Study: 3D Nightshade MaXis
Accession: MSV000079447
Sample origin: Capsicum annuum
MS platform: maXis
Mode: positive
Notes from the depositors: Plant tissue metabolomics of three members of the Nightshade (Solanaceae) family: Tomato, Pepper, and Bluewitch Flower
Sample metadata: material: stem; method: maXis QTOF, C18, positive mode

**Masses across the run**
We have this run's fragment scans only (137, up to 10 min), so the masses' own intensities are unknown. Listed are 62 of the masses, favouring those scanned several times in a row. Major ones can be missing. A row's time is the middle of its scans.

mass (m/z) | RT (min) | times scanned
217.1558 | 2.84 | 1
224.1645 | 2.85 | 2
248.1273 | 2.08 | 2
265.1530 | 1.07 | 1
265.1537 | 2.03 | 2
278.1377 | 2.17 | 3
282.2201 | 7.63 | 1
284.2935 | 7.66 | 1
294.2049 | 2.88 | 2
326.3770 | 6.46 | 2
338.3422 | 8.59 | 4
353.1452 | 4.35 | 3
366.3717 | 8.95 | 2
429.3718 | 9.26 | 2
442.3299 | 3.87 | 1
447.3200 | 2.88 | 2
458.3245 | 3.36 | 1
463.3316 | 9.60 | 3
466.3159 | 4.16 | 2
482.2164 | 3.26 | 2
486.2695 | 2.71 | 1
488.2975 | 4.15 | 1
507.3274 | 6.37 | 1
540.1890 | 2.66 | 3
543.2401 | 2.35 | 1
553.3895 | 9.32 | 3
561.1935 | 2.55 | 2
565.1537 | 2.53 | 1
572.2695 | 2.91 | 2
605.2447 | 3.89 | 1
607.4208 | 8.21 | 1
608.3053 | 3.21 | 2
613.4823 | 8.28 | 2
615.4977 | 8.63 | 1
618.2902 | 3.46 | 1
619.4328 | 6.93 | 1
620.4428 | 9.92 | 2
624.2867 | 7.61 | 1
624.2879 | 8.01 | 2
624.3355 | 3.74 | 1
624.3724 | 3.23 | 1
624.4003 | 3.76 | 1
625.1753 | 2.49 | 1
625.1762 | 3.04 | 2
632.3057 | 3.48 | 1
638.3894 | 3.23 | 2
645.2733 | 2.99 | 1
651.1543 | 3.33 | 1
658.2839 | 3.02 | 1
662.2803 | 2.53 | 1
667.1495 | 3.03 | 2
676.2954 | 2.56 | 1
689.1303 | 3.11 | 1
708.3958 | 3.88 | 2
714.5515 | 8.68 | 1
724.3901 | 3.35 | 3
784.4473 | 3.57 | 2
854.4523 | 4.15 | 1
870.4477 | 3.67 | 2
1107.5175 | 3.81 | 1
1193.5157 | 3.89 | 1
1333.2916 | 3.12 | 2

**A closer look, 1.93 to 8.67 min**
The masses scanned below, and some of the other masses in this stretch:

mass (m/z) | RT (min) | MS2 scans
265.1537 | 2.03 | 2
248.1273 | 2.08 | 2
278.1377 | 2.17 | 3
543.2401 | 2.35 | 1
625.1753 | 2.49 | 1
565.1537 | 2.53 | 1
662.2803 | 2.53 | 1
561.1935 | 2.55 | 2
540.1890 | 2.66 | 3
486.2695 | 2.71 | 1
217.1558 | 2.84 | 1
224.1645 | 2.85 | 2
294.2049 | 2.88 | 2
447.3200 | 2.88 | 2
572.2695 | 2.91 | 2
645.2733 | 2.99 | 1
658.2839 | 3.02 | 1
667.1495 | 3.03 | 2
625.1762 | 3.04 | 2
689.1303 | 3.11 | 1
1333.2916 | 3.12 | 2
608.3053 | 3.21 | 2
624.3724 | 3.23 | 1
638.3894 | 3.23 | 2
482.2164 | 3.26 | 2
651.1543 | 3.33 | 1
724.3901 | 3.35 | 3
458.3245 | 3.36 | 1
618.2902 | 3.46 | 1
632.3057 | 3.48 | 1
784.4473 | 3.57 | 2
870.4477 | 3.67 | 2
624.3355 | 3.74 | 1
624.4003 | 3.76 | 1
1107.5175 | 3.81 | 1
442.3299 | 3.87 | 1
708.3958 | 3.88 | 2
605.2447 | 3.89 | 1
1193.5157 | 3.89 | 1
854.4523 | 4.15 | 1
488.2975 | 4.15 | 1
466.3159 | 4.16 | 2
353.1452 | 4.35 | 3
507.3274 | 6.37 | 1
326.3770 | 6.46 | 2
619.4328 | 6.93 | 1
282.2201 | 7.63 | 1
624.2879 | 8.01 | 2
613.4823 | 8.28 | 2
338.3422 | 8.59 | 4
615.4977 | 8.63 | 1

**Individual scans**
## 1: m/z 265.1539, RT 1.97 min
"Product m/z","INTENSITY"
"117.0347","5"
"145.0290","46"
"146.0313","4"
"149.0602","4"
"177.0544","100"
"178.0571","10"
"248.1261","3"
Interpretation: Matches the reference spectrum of Feruloylputrescine. Formula C14H20N2O3, ion [M+H]+, structure COc1cc(C=CC(=O)NCCCCN)ccc1O.

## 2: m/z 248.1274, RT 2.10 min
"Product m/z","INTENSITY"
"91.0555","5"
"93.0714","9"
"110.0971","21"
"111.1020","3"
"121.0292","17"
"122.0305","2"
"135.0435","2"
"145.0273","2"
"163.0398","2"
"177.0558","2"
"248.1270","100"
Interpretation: Appears at about the same time as scan 1, and together they fit one molecule, C14H20N2O3, as [M+H]+ there and [M+H-NH3]+ here. That would make the ion C14H18NO3+.
Chance of each structure for C14H17NO3 [M+H]+: 0.10 [(1S,5R)-8-azabicyclo[3.2.1]octan-3-yl] 4-hydroxybenzoate, O=C(OC1CC2CCC(C1)N2)c1ccc(O)cc1 (in silico); 0.06 O=C(OC1CC2CCC(C1)N2)c1cccc(O)c1 (in silico); 0.03 O=C(OC1CC2CCC(C1)N2)c1ccccc1O (in silico); 0.81 something else

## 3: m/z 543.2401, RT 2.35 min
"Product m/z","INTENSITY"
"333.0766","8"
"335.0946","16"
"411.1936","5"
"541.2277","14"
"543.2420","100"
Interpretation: Likely formula C24H40O12 ([M+Na]+, ion C24H40NaO12+). (p = 0.94)

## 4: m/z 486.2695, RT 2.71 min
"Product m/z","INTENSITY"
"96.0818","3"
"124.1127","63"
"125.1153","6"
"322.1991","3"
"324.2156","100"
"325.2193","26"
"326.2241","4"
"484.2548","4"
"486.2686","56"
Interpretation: Ion formula C24H40NO9+; adduct and structure open. (p = 0.91)

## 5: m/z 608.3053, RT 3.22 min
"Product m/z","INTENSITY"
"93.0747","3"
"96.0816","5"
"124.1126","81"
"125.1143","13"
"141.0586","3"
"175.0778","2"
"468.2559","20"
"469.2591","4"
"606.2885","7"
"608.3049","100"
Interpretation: By mass alone: 124.1126 C8H14N+, 96.0816 C6H10N+. No confident formula. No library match.

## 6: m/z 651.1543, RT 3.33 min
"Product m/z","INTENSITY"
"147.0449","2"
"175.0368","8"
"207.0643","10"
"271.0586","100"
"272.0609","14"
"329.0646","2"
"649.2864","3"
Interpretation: Fragments: 271.0586 C15H11O5+, 207.0643 C11H11O4+. [M+H]+ of C29H30O17; a weak lead is Malonylapiin, O=C(O)CC(=O)OCC1OC(Oc2cc(O)c3c(=O)cc(-c4ccc(O)cc4)oc3c2)C(OC2OCC(O)(CO)C2O)C(O)C1O or something close to it. (p = 0.51).
Chance of each structure: 0.24 Malonylapiin, O=C(O)CC(=O)OCC1OC(Oc2cc(O)c3c(=O)cc(-c4ccc(O)cc4)oc3c2)C(OC2OCC(O)(CO)C2O)C(O)C1O as [M+H]+; 0.06 O=C(O)CC(=O)OCC1OC(Oc2cc3c(O)cc(O)cc3[o+]c2-c2ccc(O)cc2)C(OC2OCC(O)C(O)C2O)C(O)C1O as [M]+; 0.70 something else

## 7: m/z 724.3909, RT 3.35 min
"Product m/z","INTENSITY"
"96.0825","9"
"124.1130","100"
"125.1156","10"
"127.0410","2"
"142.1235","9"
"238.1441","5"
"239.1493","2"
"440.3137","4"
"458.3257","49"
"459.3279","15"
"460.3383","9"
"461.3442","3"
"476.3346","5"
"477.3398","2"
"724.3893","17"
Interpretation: Best ion formula, uncertain: C37H58NO13+. (p = 0.58)

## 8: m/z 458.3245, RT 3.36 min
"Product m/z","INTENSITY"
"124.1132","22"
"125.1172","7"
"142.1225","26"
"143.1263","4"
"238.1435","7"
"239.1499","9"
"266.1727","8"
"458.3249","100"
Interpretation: By mass alone: 124.1132 C8H14N+. Ranked ion formulas (unconfirmed): C28H44NO4+ 0.30. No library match.

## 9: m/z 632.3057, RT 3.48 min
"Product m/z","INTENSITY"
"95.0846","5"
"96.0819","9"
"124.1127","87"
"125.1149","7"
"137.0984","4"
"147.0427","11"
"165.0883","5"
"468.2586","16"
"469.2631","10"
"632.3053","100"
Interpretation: By mass alone: 124.1127 C8H14N+, 96.0819 C6H10N+. No confident formula. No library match.

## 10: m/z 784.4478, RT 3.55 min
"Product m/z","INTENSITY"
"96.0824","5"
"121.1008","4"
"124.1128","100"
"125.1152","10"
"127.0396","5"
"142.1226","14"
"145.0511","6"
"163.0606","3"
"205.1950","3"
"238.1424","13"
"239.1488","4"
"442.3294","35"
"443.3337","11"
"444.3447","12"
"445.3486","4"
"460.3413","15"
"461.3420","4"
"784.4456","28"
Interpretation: Neutral losses: C12H20O10 to 460.3413. By mass alone: 124.1128 C8H14N+. No confident formula. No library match.

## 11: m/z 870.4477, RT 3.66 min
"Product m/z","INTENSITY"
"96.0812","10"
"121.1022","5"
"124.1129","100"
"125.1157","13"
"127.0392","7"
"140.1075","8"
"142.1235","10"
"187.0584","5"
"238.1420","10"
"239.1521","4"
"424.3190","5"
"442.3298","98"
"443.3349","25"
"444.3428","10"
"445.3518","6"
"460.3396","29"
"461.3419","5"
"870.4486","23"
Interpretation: By mass alone: 142.1235 C8H16NO+, 124.1129 C8H14N+, 96.0812 C6H10N+. No confident formula. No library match.

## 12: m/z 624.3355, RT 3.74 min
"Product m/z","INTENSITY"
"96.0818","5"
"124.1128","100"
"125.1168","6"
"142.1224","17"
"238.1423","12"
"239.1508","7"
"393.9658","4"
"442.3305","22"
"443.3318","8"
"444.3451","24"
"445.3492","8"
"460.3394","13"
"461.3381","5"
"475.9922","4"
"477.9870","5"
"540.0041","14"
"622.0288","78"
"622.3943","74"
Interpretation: Best ion formula, uncertain: C32H50NO11+. The call may need more than this one scan.

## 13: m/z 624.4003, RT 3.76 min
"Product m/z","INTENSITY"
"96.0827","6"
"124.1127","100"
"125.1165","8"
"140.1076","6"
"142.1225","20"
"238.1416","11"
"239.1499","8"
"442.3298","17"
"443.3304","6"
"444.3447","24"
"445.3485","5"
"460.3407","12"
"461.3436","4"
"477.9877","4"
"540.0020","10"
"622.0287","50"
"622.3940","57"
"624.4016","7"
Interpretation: By mass alone: 140.1076 C8H14NO+, 124.1127 C8H14N+. No confident formula. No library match.

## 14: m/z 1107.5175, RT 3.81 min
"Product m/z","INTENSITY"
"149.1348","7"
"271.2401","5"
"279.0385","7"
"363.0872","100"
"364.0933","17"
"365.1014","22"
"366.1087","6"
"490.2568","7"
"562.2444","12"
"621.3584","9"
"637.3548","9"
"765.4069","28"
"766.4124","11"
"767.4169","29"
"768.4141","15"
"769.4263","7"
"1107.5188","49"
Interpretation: [M+Na]+ of C50H84O25; a weak lead is Capsianoside ii, C=CC(C)(CCC=C(C)CCC=C(C)CCC=C(C)COC1OC(C)C(O)C(OC2OC(COC3OC(C)C(O)C(O)C3O)C(O)C(O)C2O)C1O)OC1OC(CO)C(O)C(O)C1OC1OC(CO)C(O)C(O)C1O or something close to it. (p = 0.56) Likely class: Prenol lipids.

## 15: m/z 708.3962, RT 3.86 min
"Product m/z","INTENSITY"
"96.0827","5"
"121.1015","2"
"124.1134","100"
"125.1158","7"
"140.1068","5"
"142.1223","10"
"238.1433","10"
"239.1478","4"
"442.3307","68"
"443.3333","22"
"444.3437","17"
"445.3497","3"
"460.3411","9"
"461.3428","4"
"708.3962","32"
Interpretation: Best ion formula, uncertain: C37H58NO12+.

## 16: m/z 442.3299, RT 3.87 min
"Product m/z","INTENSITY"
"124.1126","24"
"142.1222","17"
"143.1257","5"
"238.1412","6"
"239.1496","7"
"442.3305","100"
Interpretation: Assigned ions: 142.1222 C8H16NO+, 124.1126 C8H14N+. Best ion formula, uncertain: C28H44NO3+. (p = 0.53)

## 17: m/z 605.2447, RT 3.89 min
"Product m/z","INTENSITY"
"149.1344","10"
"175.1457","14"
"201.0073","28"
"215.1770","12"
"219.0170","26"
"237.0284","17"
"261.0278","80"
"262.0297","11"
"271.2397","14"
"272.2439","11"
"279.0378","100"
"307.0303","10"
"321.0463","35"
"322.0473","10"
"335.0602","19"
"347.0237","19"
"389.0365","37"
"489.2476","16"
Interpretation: No confident formula. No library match.

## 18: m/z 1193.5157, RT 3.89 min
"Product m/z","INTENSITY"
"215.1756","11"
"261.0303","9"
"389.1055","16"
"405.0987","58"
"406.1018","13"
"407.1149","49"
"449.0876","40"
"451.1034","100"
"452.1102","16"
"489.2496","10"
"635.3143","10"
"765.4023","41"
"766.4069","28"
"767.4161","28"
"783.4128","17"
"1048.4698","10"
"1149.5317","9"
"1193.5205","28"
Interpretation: Likely formula C53H86O28 ([M+Na]+, ion C53H86NaO28+). (p = 0.76) Likely class: Prenol lipids. This ion alone may not settle the call.

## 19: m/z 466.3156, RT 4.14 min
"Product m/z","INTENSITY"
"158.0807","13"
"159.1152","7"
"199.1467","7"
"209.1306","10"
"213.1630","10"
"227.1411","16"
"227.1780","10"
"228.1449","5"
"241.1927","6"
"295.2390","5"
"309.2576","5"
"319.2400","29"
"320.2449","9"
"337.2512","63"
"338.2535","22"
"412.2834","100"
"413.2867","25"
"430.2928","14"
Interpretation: Assigned ions: 412.2834 C26H38NO3+, 337.2512 C24H33O+. Tentative: glycocholic acid (C26H43NO6, [M+H]+), CC(CCC(=O)NCC(=O)O)C1CCC2C3C(O)CC4CC(O)CCC4(C)C3CC(O)C12C, or a close isomer.

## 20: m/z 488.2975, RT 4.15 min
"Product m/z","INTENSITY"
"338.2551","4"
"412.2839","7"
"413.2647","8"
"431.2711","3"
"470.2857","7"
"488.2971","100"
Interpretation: Comes out with scan 19, and together they fit one molecule, C26H43NO6, as [M+H]+ there and [M+Na]+ here. Neutral losses: H2O to 470.2857, C2H5NO2 to 413.2647. [M+Na]+ of C26H43NO6; a weak lead is glycocholic acid, CC(CCC(=O)NCC(=O)O)C1CCC2C3C(O)CC4CC(O)CCC4(C)C3CC(O)C12C or something close to it. (p = 0.66). Likely class: Steroids and steroid derivatives.
Chance of each structure for C26H43NO6 [M+Na]+: 0.32 glycocholic acid, CC(CCC(=O)NCC(=O)O)C1CCC2C3C(O)CC4CC(O)CCC4(C)C3CC(O)C12C; 0.11 glycohyocholic acid, CC(CCC(=O)NCC(=O)O)C1CCC2C3C(O)C(O)C4CC(O)CCC4(C)C3CCC12C; 0.09 CC(CCC(=O)NCC(=O)O)C1CCC2C3(O)CCC4CC(O)CCC4(C)C3CC(O)C12C; 0.07 CC(CCC(=O)NCC(=O)O)C1CCC2C3CC(O)C4CC(O)CCC4(C)C3CC(O)C12C; 0.41 something else

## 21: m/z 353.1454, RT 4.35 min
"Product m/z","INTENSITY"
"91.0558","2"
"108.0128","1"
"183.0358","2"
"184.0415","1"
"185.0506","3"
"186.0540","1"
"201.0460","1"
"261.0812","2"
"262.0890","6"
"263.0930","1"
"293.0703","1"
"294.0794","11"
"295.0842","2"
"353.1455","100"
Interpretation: Peaks explained: 261.0812 C18H14P+, 185.0506 C12H10P+, 183.0358 C12H8P+. Ion formula C25H22P+; adduct and structure open.

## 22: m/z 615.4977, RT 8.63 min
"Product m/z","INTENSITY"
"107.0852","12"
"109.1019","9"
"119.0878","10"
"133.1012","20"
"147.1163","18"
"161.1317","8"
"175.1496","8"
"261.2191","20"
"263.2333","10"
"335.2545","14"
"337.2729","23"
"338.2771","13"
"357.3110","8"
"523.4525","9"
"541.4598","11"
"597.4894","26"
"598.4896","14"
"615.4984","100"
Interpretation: Likely formula C39H66O5 ([M+H]+, ion C39H67O5+). (p = 0.94)

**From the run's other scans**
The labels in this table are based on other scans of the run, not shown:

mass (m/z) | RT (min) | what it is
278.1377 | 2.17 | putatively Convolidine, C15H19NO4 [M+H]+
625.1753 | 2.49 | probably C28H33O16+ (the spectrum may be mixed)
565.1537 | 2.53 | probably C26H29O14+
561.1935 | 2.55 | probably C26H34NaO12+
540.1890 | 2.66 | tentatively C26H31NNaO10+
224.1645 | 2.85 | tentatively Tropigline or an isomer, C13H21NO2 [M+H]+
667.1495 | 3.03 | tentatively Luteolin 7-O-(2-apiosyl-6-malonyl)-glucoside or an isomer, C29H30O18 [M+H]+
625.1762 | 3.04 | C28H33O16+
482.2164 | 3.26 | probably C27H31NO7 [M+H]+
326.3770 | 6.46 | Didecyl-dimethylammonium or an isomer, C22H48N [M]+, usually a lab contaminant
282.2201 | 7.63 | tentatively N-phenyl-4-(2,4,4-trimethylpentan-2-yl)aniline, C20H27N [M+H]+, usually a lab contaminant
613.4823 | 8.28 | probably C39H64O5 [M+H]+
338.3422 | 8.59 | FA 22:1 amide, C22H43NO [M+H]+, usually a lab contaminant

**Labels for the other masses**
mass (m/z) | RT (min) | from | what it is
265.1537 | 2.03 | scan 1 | putatively Feruloylputrescine, C14H20N2O3 [M+H]+
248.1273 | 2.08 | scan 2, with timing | probably [M+H-NH3]+ of the molecule that gives 265.1537 (putatively Feruloylputrescine)
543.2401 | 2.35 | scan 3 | probably C24H40O12 [M+Na]+
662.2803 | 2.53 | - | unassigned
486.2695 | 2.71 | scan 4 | C24H40NO9+
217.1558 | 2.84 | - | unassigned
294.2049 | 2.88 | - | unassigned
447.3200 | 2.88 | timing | probably [2M+H]+ of the molecule that gives 224.1645 (tentatively Tropigline or an isomer)
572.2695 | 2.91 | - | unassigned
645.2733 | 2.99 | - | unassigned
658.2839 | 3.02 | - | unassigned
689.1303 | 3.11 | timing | probably [M+Na]+ of the molecule that gives 667.1495 (tentatively Luteolin 7-O-(2-apiosyl-6-malonyl)-glucoside or an isomer)
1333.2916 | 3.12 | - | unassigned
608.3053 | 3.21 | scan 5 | unassigned
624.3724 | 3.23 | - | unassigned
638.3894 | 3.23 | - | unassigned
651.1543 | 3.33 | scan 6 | tentatively Malonylapiin or an isomer, C29H30O17 [M+H]+
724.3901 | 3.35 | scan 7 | tentatively C37H58NO13+
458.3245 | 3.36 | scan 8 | unassigned
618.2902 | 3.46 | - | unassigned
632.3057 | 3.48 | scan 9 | unassigned
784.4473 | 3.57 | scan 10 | unassigned
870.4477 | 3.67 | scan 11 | unassigned
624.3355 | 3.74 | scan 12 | tentatively C32H50NO11+
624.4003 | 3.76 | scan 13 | unassigned
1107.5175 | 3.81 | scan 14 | tentatively Capsianoside ii or an isomer, C50H84O25 [M+Na]+
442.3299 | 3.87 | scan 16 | tentatively C28H44NO3+
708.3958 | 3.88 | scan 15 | tentatively C37H58NO12+
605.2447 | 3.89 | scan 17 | unassigned
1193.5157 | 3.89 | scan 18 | probably C53H86O28 [M+Na]+
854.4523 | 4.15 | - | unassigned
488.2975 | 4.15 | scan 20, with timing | probably [M+Na]+ of the molecule that gives 466.3159 (tentatively glycocholic acid or an isomer)
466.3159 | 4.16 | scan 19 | tentatively glycocholic acid or an isomer, C26H43NO6 [M+H]+
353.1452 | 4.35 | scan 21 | probably C25H22P+
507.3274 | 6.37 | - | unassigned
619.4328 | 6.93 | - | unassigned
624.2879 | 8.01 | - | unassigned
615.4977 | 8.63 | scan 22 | probably C39H66O5 [M+H]+

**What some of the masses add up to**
- At 2.03 min, 2 masses probably come from one molecule, putatively Feruloylputrescine (C14H20N2O3): 265.1537 [M+H]+ and 248.1273 [M+H-NH3]+.
- At 2.85 min, 2 masses probably come from one molecule, tentatively Tropigline or an isomer (C13H21NO2): 224.1645 [M+H]+ and 447.3200 [2M+H]+.
- At 3.03 min, 2 masses probably come from one molecule, tentatively Luteolin 7-O-(2-apiosyl-6-malonyl)-glucoside or an isomer (C29H30O18): 667.1495 [M+H]+ and 689.1303 [M+Na]+.
- At 4.16 min, 2 masses probably come from one molecule, tentatively glycocholic acid or an isomer (C26H43NO6): 466.3159 [M+H]+ and 488.2975 [M+Na]+.